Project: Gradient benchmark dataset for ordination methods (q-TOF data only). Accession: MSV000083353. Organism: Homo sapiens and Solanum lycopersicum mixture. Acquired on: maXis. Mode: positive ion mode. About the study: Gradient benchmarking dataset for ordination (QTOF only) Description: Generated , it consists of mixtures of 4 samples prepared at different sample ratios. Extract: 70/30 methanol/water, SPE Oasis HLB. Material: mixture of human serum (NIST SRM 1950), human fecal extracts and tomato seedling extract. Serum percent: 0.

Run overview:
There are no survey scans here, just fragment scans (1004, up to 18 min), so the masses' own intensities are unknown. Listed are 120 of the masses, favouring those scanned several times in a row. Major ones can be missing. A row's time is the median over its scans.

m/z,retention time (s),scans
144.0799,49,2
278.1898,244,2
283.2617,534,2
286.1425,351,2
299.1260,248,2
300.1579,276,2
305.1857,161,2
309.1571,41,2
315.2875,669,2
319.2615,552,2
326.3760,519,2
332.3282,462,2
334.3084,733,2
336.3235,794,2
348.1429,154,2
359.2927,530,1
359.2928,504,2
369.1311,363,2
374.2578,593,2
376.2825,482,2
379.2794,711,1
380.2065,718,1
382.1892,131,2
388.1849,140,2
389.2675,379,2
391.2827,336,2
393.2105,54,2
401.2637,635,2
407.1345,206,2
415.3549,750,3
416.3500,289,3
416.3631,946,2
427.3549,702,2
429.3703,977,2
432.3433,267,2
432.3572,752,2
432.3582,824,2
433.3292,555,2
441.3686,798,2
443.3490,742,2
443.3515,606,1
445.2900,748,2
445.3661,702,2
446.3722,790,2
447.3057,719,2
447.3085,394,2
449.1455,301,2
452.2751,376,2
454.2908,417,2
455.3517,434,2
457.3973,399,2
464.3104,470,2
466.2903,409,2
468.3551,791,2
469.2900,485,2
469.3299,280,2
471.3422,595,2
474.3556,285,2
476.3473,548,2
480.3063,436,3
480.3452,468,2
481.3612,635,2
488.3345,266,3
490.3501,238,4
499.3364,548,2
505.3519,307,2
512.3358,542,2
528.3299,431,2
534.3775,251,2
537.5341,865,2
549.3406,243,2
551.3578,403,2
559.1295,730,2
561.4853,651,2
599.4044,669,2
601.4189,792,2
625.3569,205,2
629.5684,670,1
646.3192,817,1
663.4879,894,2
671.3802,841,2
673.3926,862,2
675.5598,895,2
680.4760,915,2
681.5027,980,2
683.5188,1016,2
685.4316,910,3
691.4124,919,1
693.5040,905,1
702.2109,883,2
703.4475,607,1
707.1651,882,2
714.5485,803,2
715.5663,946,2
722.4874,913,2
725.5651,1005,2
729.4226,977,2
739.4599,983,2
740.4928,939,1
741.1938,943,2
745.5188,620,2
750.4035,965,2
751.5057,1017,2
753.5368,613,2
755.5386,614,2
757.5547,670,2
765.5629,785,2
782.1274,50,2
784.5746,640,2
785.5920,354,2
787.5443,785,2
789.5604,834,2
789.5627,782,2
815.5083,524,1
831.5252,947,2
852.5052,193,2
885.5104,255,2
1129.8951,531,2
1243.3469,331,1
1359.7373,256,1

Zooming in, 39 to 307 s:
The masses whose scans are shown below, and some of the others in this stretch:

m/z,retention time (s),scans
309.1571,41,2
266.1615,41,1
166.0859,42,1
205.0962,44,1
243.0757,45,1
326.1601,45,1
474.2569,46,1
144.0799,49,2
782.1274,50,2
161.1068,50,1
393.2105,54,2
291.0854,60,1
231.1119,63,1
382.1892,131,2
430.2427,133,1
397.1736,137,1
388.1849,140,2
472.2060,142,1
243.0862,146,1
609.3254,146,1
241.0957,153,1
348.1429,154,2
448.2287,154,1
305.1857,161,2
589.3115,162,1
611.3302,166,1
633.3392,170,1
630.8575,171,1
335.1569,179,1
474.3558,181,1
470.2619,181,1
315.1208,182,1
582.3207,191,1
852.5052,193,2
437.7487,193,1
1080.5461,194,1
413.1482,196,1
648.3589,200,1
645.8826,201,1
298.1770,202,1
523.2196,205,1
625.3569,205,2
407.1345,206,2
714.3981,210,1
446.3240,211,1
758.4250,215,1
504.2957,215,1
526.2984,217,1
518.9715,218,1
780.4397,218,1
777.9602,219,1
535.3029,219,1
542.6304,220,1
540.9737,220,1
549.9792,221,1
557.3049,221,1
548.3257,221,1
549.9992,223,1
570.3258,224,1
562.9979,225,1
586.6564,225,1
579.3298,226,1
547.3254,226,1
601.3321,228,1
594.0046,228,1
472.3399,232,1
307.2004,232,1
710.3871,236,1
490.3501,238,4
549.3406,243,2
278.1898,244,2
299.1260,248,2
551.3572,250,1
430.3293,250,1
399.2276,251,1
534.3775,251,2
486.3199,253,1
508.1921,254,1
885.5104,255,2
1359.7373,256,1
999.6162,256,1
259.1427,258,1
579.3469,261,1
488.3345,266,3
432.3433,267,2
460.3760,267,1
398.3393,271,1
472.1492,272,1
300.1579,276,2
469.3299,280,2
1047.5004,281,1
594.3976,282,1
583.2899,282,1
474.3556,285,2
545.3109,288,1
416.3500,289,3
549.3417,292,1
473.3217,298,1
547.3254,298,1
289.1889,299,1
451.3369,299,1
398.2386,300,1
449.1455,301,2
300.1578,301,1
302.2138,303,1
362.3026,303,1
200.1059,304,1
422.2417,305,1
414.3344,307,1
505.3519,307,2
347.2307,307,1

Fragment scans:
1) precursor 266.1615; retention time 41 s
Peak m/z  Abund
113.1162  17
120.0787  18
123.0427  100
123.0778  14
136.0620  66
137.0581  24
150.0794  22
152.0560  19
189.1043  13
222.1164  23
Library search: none. No formula scored well.

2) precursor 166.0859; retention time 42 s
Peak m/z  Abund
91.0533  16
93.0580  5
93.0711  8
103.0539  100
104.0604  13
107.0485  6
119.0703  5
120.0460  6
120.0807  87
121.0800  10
[M+H]+ of C9H11NO2; best candidate, uncertain: Phenylalanine, NC(Cc1ccccc1)C(=O)O. Estimated probability 0.66.
Peaks:
91.0533 = C7H7+ (loss of C2H5NO2)
103.0539 = C8H7+ (loss of CH5NO2)
107.0485 = C7H7O+ (loss of C2H5NO)
120.0807 = C8H10N+ (loss of CH2O2)
Possible structures for C9H11NO2 [M+H]+ (probability):
Phenylalanine, NC(Cc1ccccc1)C(=O)O: 66%
not listed: 34%

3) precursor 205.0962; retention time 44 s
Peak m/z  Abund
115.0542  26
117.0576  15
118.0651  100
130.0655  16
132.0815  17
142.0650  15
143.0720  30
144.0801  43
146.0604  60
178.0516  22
Likely Tryptophan, NC(Cc1c[nH]c2ccccc12)C(=O)O (C11H12N2O2, [M+H]+). Estimated probability 0.70. Likely class: Indoles and derivatives.
Peaks:
115.0542 = C9H7+ (loss of C2H6N2O2)
117.0576 = C8H7N+•
118.0651 = C8H8N+ (loss of C3H5NO2)
130.0655 = C9H8N+ indolylmethyl (quinolinium)
142.0650 = C10H8N+ (loss of CH5NO2)
143.0720 = C10H9N+•
144.0801 = C10H10N+ (loss of CH3NO2)
146.0604 = C9H8NO+ (loss of C2H5NO)
Possible structures for C11H12N2O2 [M+H]+ (probability):
Tryptophan, NC(Cc1c[nH]c2ccccc12)C(=O)O: 70%
not listed: 30%

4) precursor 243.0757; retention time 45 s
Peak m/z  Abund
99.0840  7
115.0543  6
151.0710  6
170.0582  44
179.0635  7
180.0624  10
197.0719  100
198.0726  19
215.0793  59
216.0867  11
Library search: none. No formula scored well. Precursor loses CH2O2 to 197.0719. By mass alone: 115.0543 C9H7+.

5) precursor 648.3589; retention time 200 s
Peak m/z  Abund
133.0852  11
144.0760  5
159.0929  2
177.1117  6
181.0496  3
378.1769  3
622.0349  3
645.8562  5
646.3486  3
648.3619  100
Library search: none. No formula scored well. By mass alone: 144.0760 C5H10N3O2+.

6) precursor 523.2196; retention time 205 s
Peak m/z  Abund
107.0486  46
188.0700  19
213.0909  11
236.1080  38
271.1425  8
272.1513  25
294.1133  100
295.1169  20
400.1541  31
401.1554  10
Tentative composition C32H31N2O5+. Estimated probability 0.69.
Peaks:
107.0486 = C7H7O+
188.0700 = C11H10NO2+
213.0909 = C14H13O2+
271.1425 = C16H19N2O2+
272.1513 = C16H20N2O2+•
294.1133 = C21H14N2+•
400.1541 = C25H22NO4+ (loss of C7H9NO)

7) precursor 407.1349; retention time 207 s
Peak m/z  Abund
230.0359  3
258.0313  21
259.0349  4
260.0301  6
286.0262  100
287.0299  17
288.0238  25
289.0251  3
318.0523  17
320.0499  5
Amlodipine metabolite M9, CCOC(=O)c1c(COCCN)nc(C)c(C(=O)OC)c1-c1ccccc1Cl; C20H23ClN2O5, [M+H]+. No standard was run. Much of the strong signal is not assigned to this ion.

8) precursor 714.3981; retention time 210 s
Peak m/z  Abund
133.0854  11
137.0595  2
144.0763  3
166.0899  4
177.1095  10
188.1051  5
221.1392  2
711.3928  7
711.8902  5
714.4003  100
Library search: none. No formula scored well. By mass alone: 144.0763 C5H10N3O2+, 133.0854 C6H13O3+. Often a marker: 133.0854 (polyethylene glycol unit); isomers are possible.

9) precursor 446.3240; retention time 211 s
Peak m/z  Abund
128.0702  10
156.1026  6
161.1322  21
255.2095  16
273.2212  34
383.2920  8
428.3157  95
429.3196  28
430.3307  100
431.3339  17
Ion formula C27H44NO4+; adduct and structure open. Estimated probability 1.00. Likely class: Steroids and steroid derivatives.
Peaks:
128.0702 = C6H10NO2+
161.1322 = C12H17+
255.2095 = C19H27+ (loss of C8H17NO4)
273.2212 = C19H29O+ (loss of C8H15NO3)
383.2920 = C26H39O2+ (loss of CH5NO2)
428.3157 = C27H42NO3+ (loss of H2O)

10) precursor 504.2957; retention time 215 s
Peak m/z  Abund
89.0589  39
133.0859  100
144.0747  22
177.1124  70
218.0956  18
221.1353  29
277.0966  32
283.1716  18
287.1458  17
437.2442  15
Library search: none. No formula scored well. By mass alone: 133.0859 C6H13O3+, 89.0589 C4H9O2+. Often a marker: 133.0859 (polyethylene glycol unit), 89.0589 (polyethylene glycol unit); isomers are possible.

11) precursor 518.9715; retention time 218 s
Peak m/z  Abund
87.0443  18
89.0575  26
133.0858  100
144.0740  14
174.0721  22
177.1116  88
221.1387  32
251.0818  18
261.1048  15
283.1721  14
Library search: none. No formula scored well. By mass alone: 133.0858 C6H13O3+, 87.0443 C4H7O2+. Often a marker: 133.0858 (polyethylene glycol unit); isomers are possible.

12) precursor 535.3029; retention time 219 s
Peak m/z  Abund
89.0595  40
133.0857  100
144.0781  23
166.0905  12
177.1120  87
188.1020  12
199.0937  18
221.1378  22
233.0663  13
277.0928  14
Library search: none. No formula scored well. By mass alone: 133.0857 C6H13O3+, 89.0595 C4H9O2+. Often a marker: 133.0857 (polyethylene glycol unit), 89.0595 (polyethylene glycol unit); isomers are possible.

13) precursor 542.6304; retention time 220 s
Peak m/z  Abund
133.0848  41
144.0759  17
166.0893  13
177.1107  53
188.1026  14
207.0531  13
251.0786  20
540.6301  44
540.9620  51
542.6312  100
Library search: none. No formula scored well. By mass alone: 144.0759 C5H10N3O2+.

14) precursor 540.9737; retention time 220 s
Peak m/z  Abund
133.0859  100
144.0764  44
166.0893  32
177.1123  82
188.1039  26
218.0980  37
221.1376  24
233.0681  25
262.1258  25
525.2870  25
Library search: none. No formula scored well. By mass alone: 144.0764 C5H10N3O2+, 133.0859 C6H13O3+. Often a marker: 133.0859 (polyethylene glycol unit); isomers are possible.

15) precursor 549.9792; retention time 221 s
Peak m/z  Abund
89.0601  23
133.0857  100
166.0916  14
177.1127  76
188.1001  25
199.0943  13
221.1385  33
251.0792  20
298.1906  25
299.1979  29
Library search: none. No formula scored well. By mass alone: 133.0857 C6H13O3+, 89.0601 C4H9O2+. Often a marker: 133.0857 (polyethylene glycol unit), 89.0601 (polyethylene glycol unit); isomers are possible.

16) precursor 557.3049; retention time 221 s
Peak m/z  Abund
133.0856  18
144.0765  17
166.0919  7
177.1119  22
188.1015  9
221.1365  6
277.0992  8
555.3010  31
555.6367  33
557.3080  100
Tentative composition C30H46NaO8+.

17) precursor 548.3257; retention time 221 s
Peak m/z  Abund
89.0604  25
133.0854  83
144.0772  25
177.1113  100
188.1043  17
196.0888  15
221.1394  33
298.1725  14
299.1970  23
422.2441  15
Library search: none. No formula scored well. By mass alone: 133.0854 C6H13O3+. Often a marker: 133.0854 (polyethylene glycol unit); isomers are possible.

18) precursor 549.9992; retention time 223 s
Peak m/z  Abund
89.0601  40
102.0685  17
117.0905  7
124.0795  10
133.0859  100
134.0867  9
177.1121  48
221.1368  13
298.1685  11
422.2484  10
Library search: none. No formula scored well. By mass alone: 133.0859 C6H13O3+, 117.0905 C6H13O2+, 89.0601 C4H9O2+. Often a marker: 133.0859 (polyethylene glycol unit), 89.0601 (polyethylene glycol unit); isomers are possible.

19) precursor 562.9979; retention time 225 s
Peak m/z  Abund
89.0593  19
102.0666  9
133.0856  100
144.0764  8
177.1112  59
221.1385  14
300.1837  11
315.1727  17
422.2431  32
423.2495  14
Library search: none. No formula scored well. By mass alone: 144.0764 C5H10N3O2+, 133.0856 C6H13O3+, 89.0593 C4H9O2+. Often a marker: 133.0856 (polyethylene glycol unit), 89.0593 (polyethylene glycol unit); isomers are possible.

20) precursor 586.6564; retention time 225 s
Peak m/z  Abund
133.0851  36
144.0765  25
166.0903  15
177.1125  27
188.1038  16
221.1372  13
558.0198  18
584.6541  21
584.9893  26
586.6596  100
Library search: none. No formula scored well. By mass alone: 144.0765 C5H10N3O2+.

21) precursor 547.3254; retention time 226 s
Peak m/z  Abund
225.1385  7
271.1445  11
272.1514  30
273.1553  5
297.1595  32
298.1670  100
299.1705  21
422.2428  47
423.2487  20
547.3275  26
Tentative composition C32H43N4O4+. This scan alone may not settle the call. Estimated probability 0.71.
Peaks:
225.1385 = C15H17N2+
271.1445 = C16H19N2O2+
272.1514 = C16H20N2O2+•
297.1595 = C18H21N2O2+
298.1670 = C18H22N2O2+•
422.2428 = C25H32N3O3+ (loss of C7H11NO)
547.3275 = C32H43N4O4+ precursor

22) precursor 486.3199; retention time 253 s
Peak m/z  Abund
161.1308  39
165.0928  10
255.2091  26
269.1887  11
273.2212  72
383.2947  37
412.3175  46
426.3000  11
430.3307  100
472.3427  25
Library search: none. Formula candidates: C29H44NO5+, score 0.56. Under C29H44NO5+: fragment formulas: 430.3307 C27H44NO3+, 426.3000 C27H40NO3+, 383.2947 C26H39O2+, 273.2212 C19H29O+, 269.1887 C19H25O+, 255.2091 C19H27+. Precursor loses C2H4O2 to 426.3000.

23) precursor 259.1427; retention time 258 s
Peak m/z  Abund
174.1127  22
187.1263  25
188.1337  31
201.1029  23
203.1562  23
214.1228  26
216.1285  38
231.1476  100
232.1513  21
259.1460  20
Tentative composition C15H19N2O2+. This scan alone may not settle the call.

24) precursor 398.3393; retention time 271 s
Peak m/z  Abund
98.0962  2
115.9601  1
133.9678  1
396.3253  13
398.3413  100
Ion formula C27H44NO+; adduct and structure open.

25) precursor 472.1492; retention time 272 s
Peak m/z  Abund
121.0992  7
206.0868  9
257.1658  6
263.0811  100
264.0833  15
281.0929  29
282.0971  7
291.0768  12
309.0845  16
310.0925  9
Ion C26H22N3O6+, likely [M+H]+ of C26H21N3O6; structure open. Estimated probability 0.84.
Peaks:
263.0811 = C16H11N2O2+
281.0929 = C19H11N3+•
291.0768 = C17H11N2O3+ (loss of C9H11NO3)
Possible structures for C26H21N3O6 [M+H]+ (probability):
O=C(NC(Cc1ccc(O)cc1)C(=O)O)c1cc2c([nH]c3ccccc32)c(-c2ccc(CO)o2)n1 (in silico): 21%
not listed: 79%

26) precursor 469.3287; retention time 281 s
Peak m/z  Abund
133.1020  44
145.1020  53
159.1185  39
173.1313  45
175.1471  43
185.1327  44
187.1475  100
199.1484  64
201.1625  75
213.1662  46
Ion formula C30H45O4+; adduct and structure open. Estimated probability 0.97. Likely class: Prenol lipids. This scan alone may not settle the call.
Peaks:
173.1313 = C13H17+
175.1471 = C13H19+
185.1327 = C14H17+
187.1475 = C14H19+
199.1484 = C15H19+
201.1625 = C15H21+
Possible structures for C30H46O5 [M+H-H2O]+ (probability):
Quillaic acid, CC1(C)CCC2(C(=O)O)C(O)CC3(C)C(=CCC4C5(C)CCC(O)C(C)(C=O)C5CCC43C)C2C1: 10%
not listed: 90%

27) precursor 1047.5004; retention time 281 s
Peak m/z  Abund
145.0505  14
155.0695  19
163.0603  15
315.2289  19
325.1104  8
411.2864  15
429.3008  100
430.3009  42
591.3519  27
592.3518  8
Ion C50H79O23+, likely [M+H]+ of C50H78O23; structure open. Estimated probability 0.91. Likely class: Steroids and steroid derivatives.
Peaks:
155.0695 = C8H11O3+
163.0603 = C6H11O5+
429.3008 = C27H41O4+
591.3519 = C33H51O9+

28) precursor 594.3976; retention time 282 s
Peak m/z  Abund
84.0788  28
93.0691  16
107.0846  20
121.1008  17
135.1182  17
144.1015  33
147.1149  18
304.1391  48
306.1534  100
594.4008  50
Tentative composition C33H56NO8+. The call may need more than this one scan. Estimated probability 0.60.
Peaks:
93.0691 = C7H9+
107.0846 = C8H11+
121.1008 = C9H13+
304.1391 = C13H22NO7+
306.1534 = C13H24NO7+
594.4008 = C33H56NO8+ precursor

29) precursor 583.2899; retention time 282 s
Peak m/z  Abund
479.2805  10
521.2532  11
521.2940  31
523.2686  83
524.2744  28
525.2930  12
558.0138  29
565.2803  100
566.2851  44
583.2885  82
Ion C34H39N4O5+, likely [M+H]+ of C34H38N4O5; structure open. Estimated probability 0.78. Likely class: Tetrapyrroles and derivatives.
Peaks:
479.2805 = C31H35N4O+ (loss of C3H4O4)
521.2532 = C32H33N4O3+ (loss of C2H6O2)
523.2686 = C32H35N4O3+ (loss of C2H4O2)
565.2803 = C34H37N4O4+ (loss of H2O)

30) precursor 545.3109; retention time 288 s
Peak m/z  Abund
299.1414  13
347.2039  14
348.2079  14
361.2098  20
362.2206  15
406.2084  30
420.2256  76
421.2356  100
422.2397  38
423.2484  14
Tentative composition C32H41N4O4+. Estimated probability 0.82.
Peaks:
299.1414 = C22H19O+
348.2079 = C24H28O2+•
361.2098 = C20H29N2O4+ (loss of C12H12N2)
362.2206 = C23H28N3O+ (loss of C9H13NO3)
420.2256 = C25H30N3O3+ (loss of C7H11NO)
421.2356 = C27H33O4+ (loss of C5H8N4)

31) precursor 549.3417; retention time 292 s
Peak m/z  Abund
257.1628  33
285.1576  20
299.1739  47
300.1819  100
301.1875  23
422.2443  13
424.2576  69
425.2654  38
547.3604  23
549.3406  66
Tentative composition C32H45N4O4+. Estimated probability 0.62.
Peaks:
299.1739 = C18H23N2O2+
300.1819 = C18H24N2O2+•
424.2576 = C25H34N3O3+ (loss of C7H11NO)
425.2654 = C25H35N3O3+•
549.3406 = C32H45N4O4+ precursor

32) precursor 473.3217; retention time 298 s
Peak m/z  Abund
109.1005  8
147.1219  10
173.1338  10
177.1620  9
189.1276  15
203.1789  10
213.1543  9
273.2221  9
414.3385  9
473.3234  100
Tentative composition C29H45O5+. This scan alone may not settle the call.

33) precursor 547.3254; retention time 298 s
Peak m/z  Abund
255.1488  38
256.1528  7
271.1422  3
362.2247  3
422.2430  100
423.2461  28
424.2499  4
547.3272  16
Ion C32H43N4O4+, likely [M+H]+ of C32H42N4O4; structure open. Estimated probability 0.80. Likely class: Tetrapyrroles and derivatives.
Peaks:
255.1488 = C16H19N2O+
422.2430 = C25H32N3O3+ (loss of C7H11NO)
547.3272 = C32H43N4O4+ precursor

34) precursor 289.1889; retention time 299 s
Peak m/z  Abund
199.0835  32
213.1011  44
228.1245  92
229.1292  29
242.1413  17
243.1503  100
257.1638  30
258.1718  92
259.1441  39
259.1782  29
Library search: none. No formula scored well. Precursor loses CH2O to 259.1782, CH4O to 257.1638.

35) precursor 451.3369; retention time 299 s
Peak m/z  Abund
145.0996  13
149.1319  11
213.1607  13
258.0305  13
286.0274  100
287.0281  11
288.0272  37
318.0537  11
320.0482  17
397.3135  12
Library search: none. No formula scored well. By mass alone: 149.1319 C11H17+.

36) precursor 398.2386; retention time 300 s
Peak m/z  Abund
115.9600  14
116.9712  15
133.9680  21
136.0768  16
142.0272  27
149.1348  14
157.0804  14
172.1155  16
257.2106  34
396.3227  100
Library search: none. No formula scored well.

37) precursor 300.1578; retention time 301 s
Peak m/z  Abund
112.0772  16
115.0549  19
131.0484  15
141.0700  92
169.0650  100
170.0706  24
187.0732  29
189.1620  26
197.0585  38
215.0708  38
Tentative composition C18H22NO3+. The call may need more than this one scan. Estimated probability 0.76.
Peaks:
115.0549 = C9H7+ (loss of C9H15NO3)
131.0484 = C9H7O+ (loss of C9H15NO2)
141.0700 = C11H9+ (loss of C7H13NO3)
169.0650 = C12H9O+ (loss of C6H13NO2)
197.0585 = C13H9O2+ (loss of C5H13NO)
215.0708 = C13H11O3+ (loss of C5H11N)

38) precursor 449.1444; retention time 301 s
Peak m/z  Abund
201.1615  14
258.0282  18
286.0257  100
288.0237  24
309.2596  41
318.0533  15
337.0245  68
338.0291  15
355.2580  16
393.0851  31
Ion formula C22H26ClN2O6+; adduct and structure open. This scan alone may not settle the call.

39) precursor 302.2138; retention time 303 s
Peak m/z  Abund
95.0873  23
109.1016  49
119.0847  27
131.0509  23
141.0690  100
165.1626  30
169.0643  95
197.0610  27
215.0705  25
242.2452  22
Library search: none. No formula scored well. By mass alone: 109.1016 C8H13+.

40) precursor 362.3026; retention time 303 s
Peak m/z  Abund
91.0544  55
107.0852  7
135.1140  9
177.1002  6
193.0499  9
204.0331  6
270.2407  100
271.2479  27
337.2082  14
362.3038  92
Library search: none. No formula scored well. By mass alone: 107.0852 C8H11+, 91.0544 C7H7+. Often a marker: 91.0544 (benzyl or tropylium); isomers are possible.

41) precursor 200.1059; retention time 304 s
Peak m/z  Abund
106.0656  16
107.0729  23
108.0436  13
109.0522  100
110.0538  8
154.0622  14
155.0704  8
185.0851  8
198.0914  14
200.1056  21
Ion C13H14NO+, likely [M+H]+ of C13H13NO; structure open. Estimated probability 0.98. Likely class: Benzene and substituted derivatives.
Peaks:
106.0656 = C7H8N+ (loss of C6H6O)
107.0729 = C7H9N+•
108.0436 = C6H6NO+ (loss of C7H8)
109.0522 = C6H7NO+•
200.1056 = C13H14NO+ precursor
Possible structures for C13H13NO [M+H]+ (probability):
4-(2-methylanilino)phenol, Cc1ccccc1Nc1ccc(O)cc1: 21%
not listed: 79%

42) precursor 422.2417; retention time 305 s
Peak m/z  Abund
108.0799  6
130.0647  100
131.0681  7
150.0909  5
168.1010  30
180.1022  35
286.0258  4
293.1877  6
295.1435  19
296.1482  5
Ion C25H32N3O3+, likely [M+H]+ of C25H31N3O3; structure open. Estimated probability 0.89.
Peaks:
108.0799 = C7H10N+
130.0647 = C9H8N+
150.0909 = C9H12NO+
168.1010 = C9H14NO2+
180.1022 = C10H14NO2+
295.1435 = C18H19N2O2+ (loss of C7H13NO)

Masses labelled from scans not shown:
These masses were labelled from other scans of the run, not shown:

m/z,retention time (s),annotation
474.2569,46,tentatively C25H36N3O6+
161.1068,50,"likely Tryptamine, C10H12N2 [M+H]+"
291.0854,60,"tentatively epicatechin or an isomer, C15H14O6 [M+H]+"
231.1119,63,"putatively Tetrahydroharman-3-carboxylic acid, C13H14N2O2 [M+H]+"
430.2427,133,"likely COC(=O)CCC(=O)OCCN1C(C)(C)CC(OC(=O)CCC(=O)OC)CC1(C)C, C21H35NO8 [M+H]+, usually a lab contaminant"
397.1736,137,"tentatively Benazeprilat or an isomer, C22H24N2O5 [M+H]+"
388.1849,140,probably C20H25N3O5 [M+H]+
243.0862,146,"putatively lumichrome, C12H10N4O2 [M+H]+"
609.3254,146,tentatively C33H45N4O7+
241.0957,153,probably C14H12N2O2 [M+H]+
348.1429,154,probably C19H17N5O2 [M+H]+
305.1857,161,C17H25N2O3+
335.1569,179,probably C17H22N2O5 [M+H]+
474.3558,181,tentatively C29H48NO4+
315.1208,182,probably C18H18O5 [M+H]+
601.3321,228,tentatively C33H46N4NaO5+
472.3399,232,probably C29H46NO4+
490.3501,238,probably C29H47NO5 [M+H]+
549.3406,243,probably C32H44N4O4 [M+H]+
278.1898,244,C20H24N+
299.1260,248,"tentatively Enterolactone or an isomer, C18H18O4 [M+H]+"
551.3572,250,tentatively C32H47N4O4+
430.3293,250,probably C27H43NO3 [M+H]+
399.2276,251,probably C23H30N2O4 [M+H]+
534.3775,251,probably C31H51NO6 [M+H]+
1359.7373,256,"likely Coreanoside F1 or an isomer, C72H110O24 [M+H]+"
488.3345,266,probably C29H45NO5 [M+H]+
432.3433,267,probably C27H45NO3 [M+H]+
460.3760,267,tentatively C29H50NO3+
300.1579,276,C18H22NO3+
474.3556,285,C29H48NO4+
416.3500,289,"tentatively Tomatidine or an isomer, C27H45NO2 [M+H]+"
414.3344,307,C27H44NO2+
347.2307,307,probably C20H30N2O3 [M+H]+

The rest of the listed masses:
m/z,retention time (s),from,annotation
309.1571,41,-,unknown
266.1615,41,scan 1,unknown
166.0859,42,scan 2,"tentatively Phenylalanine, C9H11NO2 [M+H]+"
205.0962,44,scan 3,"likely Tryptophan, C11H12N2O2 [M+H]+"
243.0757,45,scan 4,unknown
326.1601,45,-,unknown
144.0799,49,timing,probably [M+H-NH3]+ of the molecule that gives 161.1068 (likely Tryptamine)
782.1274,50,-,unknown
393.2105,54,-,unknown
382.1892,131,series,"likely a PEG-type polymer or detergent, one of a series 44.026 Da apart in neutral mass"
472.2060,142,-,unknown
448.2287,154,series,"likely a PEG-type polymer or detergent, one of a series 44.026 Da apart in neutral mass"
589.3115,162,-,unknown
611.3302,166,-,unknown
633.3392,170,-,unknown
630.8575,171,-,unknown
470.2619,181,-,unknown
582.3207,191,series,"likely a PEG-type polymer or detergent, one of a series 44.026 Da apart in neutral mass"
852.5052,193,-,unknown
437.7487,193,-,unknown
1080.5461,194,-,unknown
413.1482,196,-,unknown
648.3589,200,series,"likely a PEG-type polymer or detergent, one of a series 44.026 Da apart in neutral mass"
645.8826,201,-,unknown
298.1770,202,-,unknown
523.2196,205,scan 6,tentatively C32H31N2O5+
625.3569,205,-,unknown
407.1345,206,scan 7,"likely Amlodipine metabolite M9, C20H23ClN2O5 [M+H]+ (the spectrum may be mixed)"
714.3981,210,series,"likely a PEG-type polymer or detergent, one of a series 44.026 Da apart in neutral mass"
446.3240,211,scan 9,C27H44NO4+
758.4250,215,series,"likely a PEG-type polymer or detergent, one of a series 44.026 Da apart in neutral mass"
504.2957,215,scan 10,unknown
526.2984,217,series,"likely a PEG-type polymer or detergent, one of a series 44.026 Da apart in neutral mass"
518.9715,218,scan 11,unknown
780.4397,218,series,"likely a PEG-type polymer or detergent, one of a series 44.026 Da apart in neutral mass"
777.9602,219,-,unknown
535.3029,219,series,"likely a PEG-type polymer or detergent, one of a series 44.026 Da apart in neutral mass"
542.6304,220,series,"likely a PEG-type polymer or detergent, one of a series 44.026 Da apart in neutral mass"
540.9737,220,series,"likely a PEG-type polymer or detergent, one of a series 44.026 Da apart in neutral mass"
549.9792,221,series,"likely a PEG-type polymer or detergent, one of a series 44.026 Da apart in neutral mass"
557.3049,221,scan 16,"tentatively C30H46NaO8+, in a PEG-type series, so probably a contaminant"
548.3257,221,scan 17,unknown
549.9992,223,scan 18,unknown
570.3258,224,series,"likely a PEG-type polymer or detergent, one of a series 44.026 Da apart in neutral mass"
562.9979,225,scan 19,unknown
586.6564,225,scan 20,unknown
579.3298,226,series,"likely a PEG-type polymer or detergent, one of a series 44.026 Da apart in neutral mass"
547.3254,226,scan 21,tentatively C32H43N4O4+
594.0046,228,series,"likely a PEG-type polymer or detergent, one of a series 44.026 Da apart in neutral mass"
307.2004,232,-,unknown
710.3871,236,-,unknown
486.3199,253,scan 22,unknown
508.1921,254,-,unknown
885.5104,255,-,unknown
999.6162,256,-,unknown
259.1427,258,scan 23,tentatively C15H19N2O2+
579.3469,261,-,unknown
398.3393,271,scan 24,probably C27H44NO+
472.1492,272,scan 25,probably C26H21N3O6 [M+H]+
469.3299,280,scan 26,probably C30H45O4+
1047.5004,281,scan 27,probably C50H78O23 [M+H]+
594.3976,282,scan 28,tentatively C33H56NO8+
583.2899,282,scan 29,probably C34H38N4O5 [M+H]+
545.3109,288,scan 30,tentatively C32H41N4O4+
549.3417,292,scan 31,tentatively C32H45N4O4+
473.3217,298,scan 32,tentatively C29H45O5+
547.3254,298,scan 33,probably C32H42N4O4 [M+H]+
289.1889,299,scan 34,unknown
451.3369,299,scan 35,unknown
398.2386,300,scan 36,unknown
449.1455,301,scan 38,probably C22H26ClN2O6+
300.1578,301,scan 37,tentatively C18H22NO3+
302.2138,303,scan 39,unknown
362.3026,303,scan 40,unknown
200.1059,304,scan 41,probably C13H13NO [M+H]+
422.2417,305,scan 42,probably C25H31N3O3 [M+H]+
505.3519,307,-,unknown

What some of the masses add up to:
- At 50 s, 2 masses probably come from one molecule, likely Tryptamine (C10H12N2): 161.1068 [M+H]+ and 144.0799 [M+H-NH3]+.